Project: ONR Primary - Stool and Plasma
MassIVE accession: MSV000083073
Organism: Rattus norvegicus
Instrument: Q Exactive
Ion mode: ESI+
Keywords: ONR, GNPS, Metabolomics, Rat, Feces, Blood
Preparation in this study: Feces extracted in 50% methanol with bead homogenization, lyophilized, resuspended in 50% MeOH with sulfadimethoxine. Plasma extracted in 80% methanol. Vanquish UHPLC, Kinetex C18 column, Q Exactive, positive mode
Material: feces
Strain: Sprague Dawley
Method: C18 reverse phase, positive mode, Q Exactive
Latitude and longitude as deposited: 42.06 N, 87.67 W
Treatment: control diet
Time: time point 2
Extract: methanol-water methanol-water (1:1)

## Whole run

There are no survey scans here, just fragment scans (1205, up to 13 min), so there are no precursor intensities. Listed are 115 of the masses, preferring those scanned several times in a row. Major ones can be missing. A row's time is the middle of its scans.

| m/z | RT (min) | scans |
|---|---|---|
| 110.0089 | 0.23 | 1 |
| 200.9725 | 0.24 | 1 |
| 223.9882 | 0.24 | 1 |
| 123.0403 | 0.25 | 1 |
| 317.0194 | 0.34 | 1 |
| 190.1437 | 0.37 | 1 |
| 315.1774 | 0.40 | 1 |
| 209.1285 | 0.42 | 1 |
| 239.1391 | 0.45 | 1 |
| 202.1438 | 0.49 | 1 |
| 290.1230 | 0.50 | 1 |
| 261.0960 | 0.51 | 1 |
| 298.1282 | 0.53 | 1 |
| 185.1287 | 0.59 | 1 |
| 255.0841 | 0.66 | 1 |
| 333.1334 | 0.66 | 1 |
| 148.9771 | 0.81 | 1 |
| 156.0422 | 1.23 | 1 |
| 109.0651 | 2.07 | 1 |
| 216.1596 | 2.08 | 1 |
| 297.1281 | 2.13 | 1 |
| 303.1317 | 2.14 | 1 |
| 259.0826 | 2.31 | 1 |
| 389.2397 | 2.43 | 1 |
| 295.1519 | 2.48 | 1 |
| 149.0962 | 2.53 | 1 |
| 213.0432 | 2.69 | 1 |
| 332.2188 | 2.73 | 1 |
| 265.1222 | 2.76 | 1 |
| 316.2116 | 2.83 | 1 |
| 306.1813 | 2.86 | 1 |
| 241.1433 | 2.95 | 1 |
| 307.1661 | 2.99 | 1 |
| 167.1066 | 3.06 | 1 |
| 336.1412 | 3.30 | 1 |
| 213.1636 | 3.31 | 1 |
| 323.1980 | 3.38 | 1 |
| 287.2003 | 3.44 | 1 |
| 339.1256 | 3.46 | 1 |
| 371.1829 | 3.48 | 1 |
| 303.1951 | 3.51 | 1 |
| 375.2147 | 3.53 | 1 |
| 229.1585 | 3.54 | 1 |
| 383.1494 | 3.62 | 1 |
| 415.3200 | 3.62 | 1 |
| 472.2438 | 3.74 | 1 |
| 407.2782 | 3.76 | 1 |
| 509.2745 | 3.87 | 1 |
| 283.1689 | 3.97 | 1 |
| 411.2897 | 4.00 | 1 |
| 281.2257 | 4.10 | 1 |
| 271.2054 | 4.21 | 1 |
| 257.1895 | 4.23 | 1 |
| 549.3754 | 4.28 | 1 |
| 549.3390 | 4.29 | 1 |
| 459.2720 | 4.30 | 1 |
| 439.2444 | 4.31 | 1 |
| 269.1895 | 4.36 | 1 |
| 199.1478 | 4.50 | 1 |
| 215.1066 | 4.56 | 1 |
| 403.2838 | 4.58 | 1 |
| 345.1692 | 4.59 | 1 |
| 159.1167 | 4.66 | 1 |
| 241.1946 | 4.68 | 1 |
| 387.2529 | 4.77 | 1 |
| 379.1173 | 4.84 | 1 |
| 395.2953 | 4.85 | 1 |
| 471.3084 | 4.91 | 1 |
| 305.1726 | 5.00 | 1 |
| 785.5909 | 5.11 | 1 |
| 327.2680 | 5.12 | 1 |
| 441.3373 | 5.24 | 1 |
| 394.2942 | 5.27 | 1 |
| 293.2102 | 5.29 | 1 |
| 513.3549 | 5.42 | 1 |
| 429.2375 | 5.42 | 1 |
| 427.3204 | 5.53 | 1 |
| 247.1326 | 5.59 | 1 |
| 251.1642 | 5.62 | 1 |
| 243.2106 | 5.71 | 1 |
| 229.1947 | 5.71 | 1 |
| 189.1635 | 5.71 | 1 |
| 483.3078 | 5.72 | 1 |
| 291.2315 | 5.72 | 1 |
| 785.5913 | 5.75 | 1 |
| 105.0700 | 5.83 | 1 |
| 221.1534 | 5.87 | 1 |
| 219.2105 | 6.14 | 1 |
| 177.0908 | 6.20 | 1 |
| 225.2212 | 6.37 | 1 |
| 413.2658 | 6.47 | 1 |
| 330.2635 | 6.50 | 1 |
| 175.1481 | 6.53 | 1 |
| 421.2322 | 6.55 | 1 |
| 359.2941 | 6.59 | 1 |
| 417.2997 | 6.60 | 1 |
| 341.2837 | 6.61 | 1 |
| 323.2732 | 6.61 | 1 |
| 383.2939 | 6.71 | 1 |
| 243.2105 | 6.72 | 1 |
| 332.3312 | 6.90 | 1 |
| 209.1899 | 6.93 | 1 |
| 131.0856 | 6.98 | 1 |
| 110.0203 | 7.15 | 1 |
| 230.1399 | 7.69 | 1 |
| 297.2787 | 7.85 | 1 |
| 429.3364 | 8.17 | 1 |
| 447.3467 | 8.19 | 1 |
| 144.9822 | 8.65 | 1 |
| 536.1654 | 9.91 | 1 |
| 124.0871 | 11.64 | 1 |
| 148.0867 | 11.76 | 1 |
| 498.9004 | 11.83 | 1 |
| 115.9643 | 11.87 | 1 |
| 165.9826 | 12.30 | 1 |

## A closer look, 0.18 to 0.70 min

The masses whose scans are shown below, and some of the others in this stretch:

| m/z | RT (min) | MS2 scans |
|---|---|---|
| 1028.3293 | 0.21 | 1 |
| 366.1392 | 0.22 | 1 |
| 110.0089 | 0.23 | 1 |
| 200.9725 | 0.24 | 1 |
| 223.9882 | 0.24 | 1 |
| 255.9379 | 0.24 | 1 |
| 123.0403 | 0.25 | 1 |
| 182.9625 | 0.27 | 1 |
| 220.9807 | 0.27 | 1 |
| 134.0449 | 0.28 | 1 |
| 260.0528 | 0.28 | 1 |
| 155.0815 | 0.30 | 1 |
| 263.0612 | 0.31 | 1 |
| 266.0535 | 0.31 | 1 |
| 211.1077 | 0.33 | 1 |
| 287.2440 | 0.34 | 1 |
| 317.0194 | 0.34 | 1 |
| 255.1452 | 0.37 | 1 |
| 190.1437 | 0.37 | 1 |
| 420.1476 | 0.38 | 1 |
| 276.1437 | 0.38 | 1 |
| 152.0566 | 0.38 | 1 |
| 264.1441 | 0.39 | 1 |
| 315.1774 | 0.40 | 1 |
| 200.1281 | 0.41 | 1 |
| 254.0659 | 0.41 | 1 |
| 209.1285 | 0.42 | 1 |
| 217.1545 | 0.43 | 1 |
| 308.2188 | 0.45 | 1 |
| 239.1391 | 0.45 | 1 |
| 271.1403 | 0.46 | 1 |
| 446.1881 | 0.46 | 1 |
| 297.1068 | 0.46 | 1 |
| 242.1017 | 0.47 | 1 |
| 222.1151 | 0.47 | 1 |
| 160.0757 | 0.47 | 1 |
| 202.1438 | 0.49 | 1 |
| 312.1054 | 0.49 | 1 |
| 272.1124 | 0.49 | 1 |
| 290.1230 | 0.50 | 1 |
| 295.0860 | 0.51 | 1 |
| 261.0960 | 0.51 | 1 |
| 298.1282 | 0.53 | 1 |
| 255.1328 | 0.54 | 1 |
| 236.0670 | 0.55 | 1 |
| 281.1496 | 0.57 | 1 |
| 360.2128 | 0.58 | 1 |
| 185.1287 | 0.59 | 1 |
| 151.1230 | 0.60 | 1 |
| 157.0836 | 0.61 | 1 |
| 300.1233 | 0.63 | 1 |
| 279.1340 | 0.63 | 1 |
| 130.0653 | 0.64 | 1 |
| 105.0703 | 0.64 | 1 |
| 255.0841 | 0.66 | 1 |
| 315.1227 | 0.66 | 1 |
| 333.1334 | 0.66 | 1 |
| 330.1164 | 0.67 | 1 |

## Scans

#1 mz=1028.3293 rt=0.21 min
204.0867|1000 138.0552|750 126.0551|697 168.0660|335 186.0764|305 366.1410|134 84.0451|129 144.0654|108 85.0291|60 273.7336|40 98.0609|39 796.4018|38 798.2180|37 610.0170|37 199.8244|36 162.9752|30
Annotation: Tentative composition C38H62NO31+. (p = 0.60). Class: Organooxygen compounds.
Annotated peaks: 366.1410 C14H24NO10+; 204.0867 C8H14NO5+; 186.0764 C8H12NO4+; 168.0660 C8H10NO3+; 144.0654 C6H10NO3+; 138.0552 C7H8NO2+; 126.0551 C6H8NO2+; 85.0291 C4H5O2+; 84.0451 C4H6NO+

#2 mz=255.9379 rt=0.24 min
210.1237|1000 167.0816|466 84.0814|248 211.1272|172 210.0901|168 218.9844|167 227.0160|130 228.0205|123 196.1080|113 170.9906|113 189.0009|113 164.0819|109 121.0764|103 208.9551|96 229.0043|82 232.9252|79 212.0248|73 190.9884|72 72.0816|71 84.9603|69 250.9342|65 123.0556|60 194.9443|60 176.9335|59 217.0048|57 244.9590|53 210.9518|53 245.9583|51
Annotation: No confident formula. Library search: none.

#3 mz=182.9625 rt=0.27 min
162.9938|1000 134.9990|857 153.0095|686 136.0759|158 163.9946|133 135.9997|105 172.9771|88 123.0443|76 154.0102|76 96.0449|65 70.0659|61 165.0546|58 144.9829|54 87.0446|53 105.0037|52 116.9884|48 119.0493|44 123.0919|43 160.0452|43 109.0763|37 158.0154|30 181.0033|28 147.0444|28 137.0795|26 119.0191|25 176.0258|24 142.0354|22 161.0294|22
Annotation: No confident formula. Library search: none.

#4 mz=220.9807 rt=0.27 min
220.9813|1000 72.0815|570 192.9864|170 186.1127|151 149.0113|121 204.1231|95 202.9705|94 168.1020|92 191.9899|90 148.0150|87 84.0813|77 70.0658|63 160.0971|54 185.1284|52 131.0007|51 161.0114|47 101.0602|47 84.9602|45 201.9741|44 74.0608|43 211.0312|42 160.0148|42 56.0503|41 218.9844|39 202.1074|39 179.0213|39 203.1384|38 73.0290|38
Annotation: Mass differences fit H2O to 202.9705, CO to 192.9864. No confident formula. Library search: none.

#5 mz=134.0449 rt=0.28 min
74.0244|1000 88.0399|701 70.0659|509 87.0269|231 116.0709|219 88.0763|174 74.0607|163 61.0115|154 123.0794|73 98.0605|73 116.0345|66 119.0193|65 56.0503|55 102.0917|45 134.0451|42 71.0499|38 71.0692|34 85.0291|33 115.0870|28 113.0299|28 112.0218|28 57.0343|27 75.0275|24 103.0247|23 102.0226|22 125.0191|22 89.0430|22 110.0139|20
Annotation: [M+H]+ of C4H7NO4, probably Aspartic acid, NC(CC(=O)O)C(=O)O. (p = 0.84). Class: Carboxylic acids and derivatives.
Chance of each structure for C4H7NO4 [M+H]+: Aspartic acid, NC(CC(=O)O)C(=O)O, p=84%; something else, p=16%
Annotated peaks: 134.0451 C4H8NO4+ (precursor); 116.0345 C4H6NO3+ loss of H2O; 88.0399 C3H6NO2+ loss of CH2O2; 74.0244 C2H4NO2+ loss of C2H4O2; 56.0503 C3H6N+ loss of CH2O4

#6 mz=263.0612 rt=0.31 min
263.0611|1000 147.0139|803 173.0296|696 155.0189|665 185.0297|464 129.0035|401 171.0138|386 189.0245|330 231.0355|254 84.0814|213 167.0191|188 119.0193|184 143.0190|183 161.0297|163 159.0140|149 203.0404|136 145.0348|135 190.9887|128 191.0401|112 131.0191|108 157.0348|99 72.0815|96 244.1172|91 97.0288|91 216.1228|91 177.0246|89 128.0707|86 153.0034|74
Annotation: Mass differences fit CH4O to 231.0355, C2H4O2 to 203.0404, C5H8O4 to 131.0191. No confident formula. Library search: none.

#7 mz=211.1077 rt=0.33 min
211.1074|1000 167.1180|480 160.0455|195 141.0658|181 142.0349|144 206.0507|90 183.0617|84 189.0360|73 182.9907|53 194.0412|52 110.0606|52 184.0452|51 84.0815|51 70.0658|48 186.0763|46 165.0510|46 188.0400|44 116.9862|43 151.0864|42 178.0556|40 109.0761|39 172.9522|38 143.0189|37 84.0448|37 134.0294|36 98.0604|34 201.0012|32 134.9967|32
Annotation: Tentative composition C10H15N2O3+. (p = 0.67).
Annotated peaks: 211.1074 C10H15N2O3+ (precursor); 167.1180 C9H15N2O+ loss of CO2; 151.0864 C8H11N2O+ loss of C2H4O2; 141.0658 C6H9N2O2+ loss of C4H6O; 110.0606 C6H8NO+; 109.0761 C6H9N2+; 98.0604 C5H8NO+; 84.0815 C5H10N+; 84.0448 C4H6NO+; 70.0658 C4H8N+

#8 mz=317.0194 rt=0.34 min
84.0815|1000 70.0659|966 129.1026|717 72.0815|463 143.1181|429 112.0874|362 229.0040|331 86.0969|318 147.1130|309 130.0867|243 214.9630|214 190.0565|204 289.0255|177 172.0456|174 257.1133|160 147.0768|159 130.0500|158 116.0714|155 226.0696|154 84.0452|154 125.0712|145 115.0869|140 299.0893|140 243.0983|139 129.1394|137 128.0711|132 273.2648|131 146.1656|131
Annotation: Mass differences fit CO to 289.0255. Low-mass fragments fit 130.0500 C5H8NO3+, 115.0869 C5H11N2O+, 112.0874 C5H10N3+, 86.0969 C5H12N+, 84.0815 C5H10N+. Commonly read as 86.0969 (leucine or isoleucine immonium), 84.0815 (lysine or pipecolate immonium), though other structures fit. No confident formula. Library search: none.

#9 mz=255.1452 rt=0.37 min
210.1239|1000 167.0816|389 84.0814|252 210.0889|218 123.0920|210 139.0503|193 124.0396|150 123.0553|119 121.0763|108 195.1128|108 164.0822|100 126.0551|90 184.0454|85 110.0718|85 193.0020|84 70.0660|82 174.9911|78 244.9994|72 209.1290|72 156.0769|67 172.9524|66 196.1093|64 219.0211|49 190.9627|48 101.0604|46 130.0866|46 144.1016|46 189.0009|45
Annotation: Mass differences fit CH3NO to 210.1239, C2H7N to 210.0889. Low-mass fragments fit 167.0816 C8H11N2O2+, 156.0769 C6H10N3O2+, 139.0503 C6H7N2O2+, 126.0551 C6H8NO2+, 124.0396 C6H6NO2+, 123.0920 C7H11N2+, 123.0553 C6H7N2O+, 121.0763 C7H9N2+, 110.0718 C5H8N3+, 84.0814 C5H10N+. Commonly read as 84.0814 (lysine or pipecolate immonium), though other structures fit. Tentative formulas, best first: C11H19N4O3+, score 0.42. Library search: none.

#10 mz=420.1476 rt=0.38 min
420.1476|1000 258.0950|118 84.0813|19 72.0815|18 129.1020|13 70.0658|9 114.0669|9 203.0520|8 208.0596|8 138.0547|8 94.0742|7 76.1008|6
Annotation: Tentative composition C15H27NNaO11+. (p = 0.60).
Annotated peaks: 420.1476 C15H27NNaO11+ (precursor); 258.0950 C9H17NNaO6+; 138.0547 C7H8NO2+; 84.0813 C5H10N+; 72.0815 C4H10N+; 70.0658 C4H8N+

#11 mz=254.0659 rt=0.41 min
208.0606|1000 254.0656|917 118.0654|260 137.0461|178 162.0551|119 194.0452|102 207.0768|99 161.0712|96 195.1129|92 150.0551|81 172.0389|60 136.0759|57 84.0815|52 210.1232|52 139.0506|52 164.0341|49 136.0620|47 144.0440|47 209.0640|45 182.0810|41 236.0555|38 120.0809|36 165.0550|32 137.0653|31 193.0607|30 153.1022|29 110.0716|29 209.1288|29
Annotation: C11H12NO6+; most likely C11H11NO6 as [M+H]+. No structure assigned. (p = 0.83).
Annotated peaks: 254.0656 C11H12NO6+ (precursor); 208.0606 C10H10NO4+ loss of CH2O2; 194.0452 C9H8NO4+ loss of C2H4O2; 182.0810 C9H12NO3+ loss of C2O3; 172.0389 C10H6NO2+; 164.0341 C8H6NO3+ loss of C3H6O3; 162.0551 C9H8NO2+ loss of C2H4O4; 150.0551 C8H8NO2+; 144.0440 C9H6NO+; 136.0759 C8H10NO+; 118.0654 C8H8N+

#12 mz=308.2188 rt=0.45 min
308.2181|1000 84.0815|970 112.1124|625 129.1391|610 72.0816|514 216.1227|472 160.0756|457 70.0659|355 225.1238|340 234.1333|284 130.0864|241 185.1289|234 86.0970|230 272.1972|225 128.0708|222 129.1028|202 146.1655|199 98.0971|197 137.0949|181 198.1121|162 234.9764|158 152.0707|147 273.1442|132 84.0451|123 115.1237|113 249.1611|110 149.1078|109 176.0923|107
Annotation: Tentative composition C13H30N3O5+. (p = 0.53).
Annotated peaks: 308.2181 C13H30N3O5+ (precursor); 272.1972 C13H26N3O3+ loss of 2 H2O; 234.1333 C10H20NO5+ loss of C3H10N2; 216.1227 C10H18NO4+; 198.1121 C10H16NO3+; 176.0923 C7H14NO4+; 160.0756 C10H10NO+; 152.0707 C8H10NO2+; 149.1078 C9H13N2+; 146.1655 C7H20N3+; 137.0949 C7H11N3+•; 130.0864 C6H12NO2+; 129.1391 C7H17N2+; 129.1028 C6H13N2O+; 128.0708 C6H10NO2+; 115.1237 C6H15N2+; 112.1124 C7H14N+; 98.0971 C6H12N+; 86.0970 C5H12N+; 84.0815 C5H10N+; 84.0451 C4H6NO+; 72.0816 C4H10N+; 70.0659 C4H8N+

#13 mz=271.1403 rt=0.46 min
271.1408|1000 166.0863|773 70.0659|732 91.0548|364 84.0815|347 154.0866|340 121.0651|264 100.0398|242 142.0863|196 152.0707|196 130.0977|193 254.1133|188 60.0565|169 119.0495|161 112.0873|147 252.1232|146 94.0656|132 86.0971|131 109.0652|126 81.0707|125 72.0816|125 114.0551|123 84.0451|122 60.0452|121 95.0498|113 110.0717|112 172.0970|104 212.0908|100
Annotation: The ion is C11H19N4O4+. This scan alone may not settle the call. (p = 0.96).
Annotated peaks: 271.1408 C11H19N4O4+ (precursor); 254.1133 C11H16N3O4+ loss of NH3; 252.1232 C11H16N4O3+•; 212.0908 C8H12N4O3+•; 172.0970 C8H14NO3+ loss of C3H5N3O; 166.0863 C9H12NO2+; 154.0866 C8H12NO2+; 152.0707 C8H10NO2+; 142.0863 C7H12NO2+; 130.0977 C5H12N3O+; 121.0651 C8H9O+; 119.0495 C8H7O+; 114.0551 C5H8NO2+; 112.0873 C5H10N3+; 110.0717 C5H8N3+; 109.0652 C7H9O+; 100.0398 C4H6NO2+; 95.0498 C6H7O+; 94.0656 C6H8N+; 91.0548 C7H7+; 86.0971 C5H12N+; 84.0815 C5H10N+; 84.0451 C4H6NO+; 81.0707 C6H9+; 72.0816 C4H10N+; 70.0659 C4H8N+; 60.0452 C2H6NO+

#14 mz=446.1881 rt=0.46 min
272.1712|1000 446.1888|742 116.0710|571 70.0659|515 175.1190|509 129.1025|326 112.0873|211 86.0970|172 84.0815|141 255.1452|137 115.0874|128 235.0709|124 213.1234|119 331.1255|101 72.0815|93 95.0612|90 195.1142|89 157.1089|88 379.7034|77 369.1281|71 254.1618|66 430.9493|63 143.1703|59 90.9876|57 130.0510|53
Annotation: C17H28N5O9+; most likely C17H27N5O9 as [M+H]+. No structure assigned. (p = 0.93). Class: Carboxylic acids and derivatives.
Annotated peaks: 446.1888 C17H28N5O9+ (precursor); 331.1255 C12H19N4O7+; 254.1618 C11H20N5O2+; 213.1234 C10H17N2O3+; 195.1142 C10H15N2O2+; 175.1190 C6H15N4O2+; 157.1089 C6H13N4O+; 130.0510 C5H8NO3+; 129.1025 C6H13N2O+; 116.0710 C5H10NO2+; 115.0874 C5H11N2O+; 112.0873 C5H10N3+; 95.0612 C5H7N2+; 86.0970 C5H12N+; 84.0815 C5H10N+; 72.0815 C4H10N+; 70.0659 C4H8N+

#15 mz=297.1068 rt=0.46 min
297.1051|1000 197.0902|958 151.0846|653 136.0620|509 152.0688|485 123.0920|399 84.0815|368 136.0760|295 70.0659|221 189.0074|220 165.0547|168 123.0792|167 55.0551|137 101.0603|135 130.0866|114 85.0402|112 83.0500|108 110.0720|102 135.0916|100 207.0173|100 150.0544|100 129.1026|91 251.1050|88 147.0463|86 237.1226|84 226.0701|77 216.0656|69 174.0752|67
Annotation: Low-mass fragments fit 136.0760 C8H10NO+, 136.0620 C5H6N5+, 135.0916 C8H11N2+, 130.0866 C6H12NO2+, 129.1026 C6H13N2O+, 123.0920 C7H11N2+, 110.0720 C5H8N3+, 101.0603 C5H9O2+, 85.0402 C3H5N2O+, 84.0815 C5H10N+. Commonly read as 136.0760 (tyrosine immonium), 136.0620 (protonated adenine), 84.0815 (lysine or pipecolate immonium), though other structures fit. No confident formula. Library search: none.

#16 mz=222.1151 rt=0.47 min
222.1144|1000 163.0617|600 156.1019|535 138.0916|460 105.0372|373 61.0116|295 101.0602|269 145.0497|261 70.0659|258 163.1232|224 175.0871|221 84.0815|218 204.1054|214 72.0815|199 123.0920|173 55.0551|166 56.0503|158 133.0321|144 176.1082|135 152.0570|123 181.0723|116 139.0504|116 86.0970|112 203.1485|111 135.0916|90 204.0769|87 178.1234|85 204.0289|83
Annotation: Mass differences fit H2O to 204.1054. Low-mass fragments fit 101.0602 C5H9O2+, 86.0970 C5H12N+. Commonly read as 86.0970 (leucine or isoleucine immonium), though other structures fit. No confident formula. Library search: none.

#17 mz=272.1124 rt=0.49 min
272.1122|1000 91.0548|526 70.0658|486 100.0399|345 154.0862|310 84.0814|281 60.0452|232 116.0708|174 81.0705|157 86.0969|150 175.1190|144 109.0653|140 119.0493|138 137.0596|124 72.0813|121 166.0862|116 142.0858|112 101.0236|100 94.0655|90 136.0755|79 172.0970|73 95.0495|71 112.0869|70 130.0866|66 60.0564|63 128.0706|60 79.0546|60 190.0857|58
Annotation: Tentative composition C12H18NO6+. This ion alone may not settle the call. (p = 0.80).
Annotated peaks: 272.1122 C12H18NO6+ (precursor); 172.0970 C8H14NO3+; 166.0862 C9H12NO2+; 154.0862 C8H12NO2+; 142.0858 C7H12NO2+; 137.0596 C8H9O2+; 136.0755 C8H10NO+; 130.0866 C6H12NO2+; 128.0706 C6H10NO2+; 119.0493 C8H7O+; 116.0708 C5H10NO2+; 109.0653 C7H9O+; 101.0236 C4H5O3+; 100.0399 C4H6NO2+; 95.0495 C6H7O+; 94.0655 C6H8N+; 91.0548 C7H7+; 86.0969 C5H12N+; 84.0814 C5H10N+; 81.0705 C6H9+; 79.0546 C6H7+; 72.0813 C4H10N+; 70.0658 C4H8N+; 60.0452 C2H6NO+

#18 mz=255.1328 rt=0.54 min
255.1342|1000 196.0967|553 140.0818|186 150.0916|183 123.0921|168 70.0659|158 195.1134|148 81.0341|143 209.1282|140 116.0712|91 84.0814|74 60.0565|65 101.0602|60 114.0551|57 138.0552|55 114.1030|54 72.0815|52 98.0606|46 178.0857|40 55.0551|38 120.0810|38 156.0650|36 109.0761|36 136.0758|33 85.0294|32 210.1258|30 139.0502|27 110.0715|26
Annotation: Tentative composition C12H19N2O4+. (p = 0.74).
Chance of each structure for C12H18N2O4 [M+H]+: CC(C)C(NC(=O)CNCc1ccco1)C(=O)O, p=11%; something else, p=89%
Annotated peaks: 255.1342 C12H19N2O4+ (precursor); 209.1282 C11H17N2O2+ loss of CH2O2; 196.0967 C10H14NO3+ loss of C2H5NO; 195.1134 C10H15N2O2+ loss of C2H4O2; 178.0857 C10H12NO2+ loss of C2H7NO2; 156.0650 C7H10NO3+ loss of C5H9NO; 150.0916 C9H12NO+; 139.0502 C6H7N2O2+; 138.0552 C7H8NO2+; 136.0758 C8H10NO+; 123.0921 C7H11N2+; 120.0810 C8H10N+; 116.0712 C5H10NO2+; 114.0551 C5H8NO2+; 109.0761 C6H9N2+; 101.0602 C5H9O2+; 98.0606 C5H8NO+; 85.0294 C4H5O2+; 84.0814 C5H10N+; 81.0341 C5H5O+; 72.0815 C4H10N+; 70.0659 C4H8N+; 55.0551 C4H7+

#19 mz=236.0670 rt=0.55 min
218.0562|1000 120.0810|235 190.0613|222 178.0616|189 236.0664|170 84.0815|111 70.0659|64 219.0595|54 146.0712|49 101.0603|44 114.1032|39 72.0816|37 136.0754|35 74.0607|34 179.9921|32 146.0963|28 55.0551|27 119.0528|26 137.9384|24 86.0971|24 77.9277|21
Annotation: C10H10N3O4+; most likely C10H9N3O4 as [M+H]+. No structure assigned. (p = 0.73).
Annotated peaks: 236.0664 C10H10N3O4+ (precursor); 218.0562 C10H8N3O3+ loss of H2O; 190.0613 C9H8N3O2+ loss of CH2O2; 178.0616 C8H8N3O2+ loss of C2H2O2; 146.0712 C8H8N3+ loss of C2H2O4; 120.0810 C8H10N+

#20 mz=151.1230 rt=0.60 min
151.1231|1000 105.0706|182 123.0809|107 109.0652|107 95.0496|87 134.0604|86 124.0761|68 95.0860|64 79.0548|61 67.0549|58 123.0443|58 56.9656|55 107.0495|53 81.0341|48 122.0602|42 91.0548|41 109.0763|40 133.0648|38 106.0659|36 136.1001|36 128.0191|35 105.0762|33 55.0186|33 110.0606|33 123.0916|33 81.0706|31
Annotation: The ion is C9H15N2+.

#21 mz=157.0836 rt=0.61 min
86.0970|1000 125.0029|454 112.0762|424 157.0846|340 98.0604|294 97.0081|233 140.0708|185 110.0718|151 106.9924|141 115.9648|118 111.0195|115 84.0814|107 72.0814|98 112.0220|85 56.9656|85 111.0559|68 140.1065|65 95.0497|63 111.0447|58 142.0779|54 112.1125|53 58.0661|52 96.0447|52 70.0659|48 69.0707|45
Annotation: Low-mass fragments fit 112.0762 C6H10NO+, 111.0559 C5H7N2O+, 111.0447 C6H7O2+, 110.0718 C5H8N3+, 98.0604 C5H8NO+, 96.0447 C5H6NO+, 84.0814 C5H10N+. Commonly read as 110.0718 (histidine immonium), though other structures fit. No confident formula. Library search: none.

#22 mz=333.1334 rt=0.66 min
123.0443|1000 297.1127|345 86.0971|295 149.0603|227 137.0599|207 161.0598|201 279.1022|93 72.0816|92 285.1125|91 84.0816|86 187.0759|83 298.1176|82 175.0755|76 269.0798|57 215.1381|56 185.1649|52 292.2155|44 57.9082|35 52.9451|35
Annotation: Mass differences fit 2 H2O to 297.1127. Low-mass fragments fit 123.0443 C7H7O2+, 86.0971 C5H12N+. Commonly read as 86.0971 (leucine or isoleucine immonium), though other structures fit. No confident formula. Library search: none.

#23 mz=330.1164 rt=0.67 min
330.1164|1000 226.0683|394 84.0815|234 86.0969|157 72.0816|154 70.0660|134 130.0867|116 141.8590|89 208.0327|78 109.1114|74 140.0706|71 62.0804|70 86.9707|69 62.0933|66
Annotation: Low-mass fragments fit 140.0706 C7H10NO2+, 130.0867 C6H12NO2+, 86.0969 C5H12N+. Commonly read as 86.0969 (leucine or isoleucine immonium), though other structures fit. No confident formula. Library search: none.

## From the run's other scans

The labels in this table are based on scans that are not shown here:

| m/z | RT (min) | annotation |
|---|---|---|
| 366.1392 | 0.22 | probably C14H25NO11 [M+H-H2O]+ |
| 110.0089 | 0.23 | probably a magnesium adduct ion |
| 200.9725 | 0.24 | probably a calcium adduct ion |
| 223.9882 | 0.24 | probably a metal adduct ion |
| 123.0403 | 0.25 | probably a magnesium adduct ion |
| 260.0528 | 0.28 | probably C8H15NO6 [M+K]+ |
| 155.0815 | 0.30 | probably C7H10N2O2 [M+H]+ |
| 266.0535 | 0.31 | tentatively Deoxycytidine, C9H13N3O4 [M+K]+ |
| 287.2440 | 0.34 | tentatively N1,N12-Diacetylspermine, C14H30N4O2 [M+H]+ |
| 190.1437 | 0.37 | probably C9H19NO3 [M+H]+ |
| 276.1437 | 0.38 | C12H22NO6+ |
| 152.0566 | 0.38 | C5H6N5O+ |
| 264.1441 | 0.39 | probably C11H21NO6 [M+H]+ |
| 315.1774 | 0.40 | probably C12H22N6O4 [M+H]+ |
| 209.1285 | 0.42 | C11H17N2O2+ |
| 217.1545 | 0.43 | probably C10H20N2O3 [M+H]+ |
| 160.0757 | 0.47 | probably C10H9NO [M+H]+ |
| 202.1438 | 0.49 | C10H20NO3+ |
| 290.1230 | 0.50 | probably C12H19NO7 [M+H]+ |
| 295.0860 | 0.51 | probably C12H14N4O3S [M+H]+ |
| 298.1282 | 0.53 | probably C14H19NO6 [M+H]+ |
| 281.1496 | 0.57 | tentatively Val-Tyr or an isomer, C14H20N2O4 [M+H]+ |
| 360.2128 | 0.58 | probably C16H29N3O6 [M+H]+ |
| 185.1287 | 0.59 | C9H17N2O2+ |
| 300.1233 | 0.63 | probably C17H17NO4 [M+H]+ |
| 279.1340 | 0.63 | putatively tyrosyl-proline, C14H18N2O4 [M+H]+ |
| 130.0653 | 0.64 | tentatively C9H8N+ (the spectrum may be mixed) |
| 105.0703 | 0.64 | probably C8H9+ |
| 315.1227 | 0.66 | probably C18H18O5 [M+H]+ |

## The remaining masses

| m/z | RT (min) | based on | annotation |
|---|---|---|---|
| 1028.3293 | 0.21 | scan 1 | tentatively C38H62NO31+ |
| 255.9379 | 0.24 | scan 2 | unassigned |
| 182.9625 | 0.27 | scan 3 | unassigned |
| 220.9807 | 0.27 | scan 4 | unassigned |
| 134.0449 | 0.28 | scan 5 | likely Aspartic acid, C4H7NO4 [M+H]+ |
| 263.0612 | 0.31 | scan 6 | unassigned |
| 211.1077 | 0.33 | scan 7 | tentatively C10H15N2O3+ |
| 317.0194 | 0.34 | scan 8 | unassigned |
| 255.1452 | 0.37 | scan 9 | unassigned |
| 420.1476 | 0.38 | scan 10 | tentatively C15H27NNaO11+ |
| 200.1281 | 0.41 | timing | probably [M+H-NH3]+ of the molecule that gives 217.1545 (C10H20N2O3) |
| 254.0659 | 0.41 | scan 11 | probably C11H11NO6 [M+H]+ |
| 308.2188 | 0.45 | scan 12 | tentatively C13H30N3O5+ |
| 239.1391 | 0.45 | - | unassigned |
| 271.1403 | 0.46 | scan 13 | probably C11H19N4O4+ |
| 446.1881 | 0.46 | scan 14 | probably C17H27N5O9 [M+H]+ |
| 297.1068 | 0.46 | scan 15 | unassigned |
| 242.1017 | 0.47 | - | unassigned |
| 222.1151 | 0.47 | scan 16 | unassigned |
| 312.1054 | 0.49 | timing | probably [M+Na]+ of the molecule that gives 290.1230 (C12H19NO7) |
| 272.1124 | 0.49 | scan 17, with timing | probably [M+H-H2O]+ of the molecule that gives 290.1230 (C12H19NO7) |
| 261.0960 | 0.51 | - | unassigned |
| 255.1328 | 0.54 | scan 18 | tentatively C12H19N2O4+ |
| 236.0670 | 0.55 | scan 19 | probably C10H9N3O4 [M+H]+ |
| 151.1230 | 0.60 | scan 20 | probably C9H15N2+ |
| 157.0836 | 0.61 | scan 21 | unassigned |
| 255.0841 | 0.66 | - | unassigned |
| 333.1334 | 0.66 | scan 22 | unassigned |
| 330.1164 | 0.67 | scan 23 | unassigned |

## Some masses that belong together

- At 0.43 min, 2 masses probably come from one molecule, C10H20N2O3: 217.1545 [M+H]+ and 200.1281 [M+H-NH3]+.
- At 0.50 min, 3 masses probably come from one molecule, C12H19NO7: 290.1230 [M+H]+, 312.1054 [M+Na]+ and 272.1124 [M+H-H2O]+.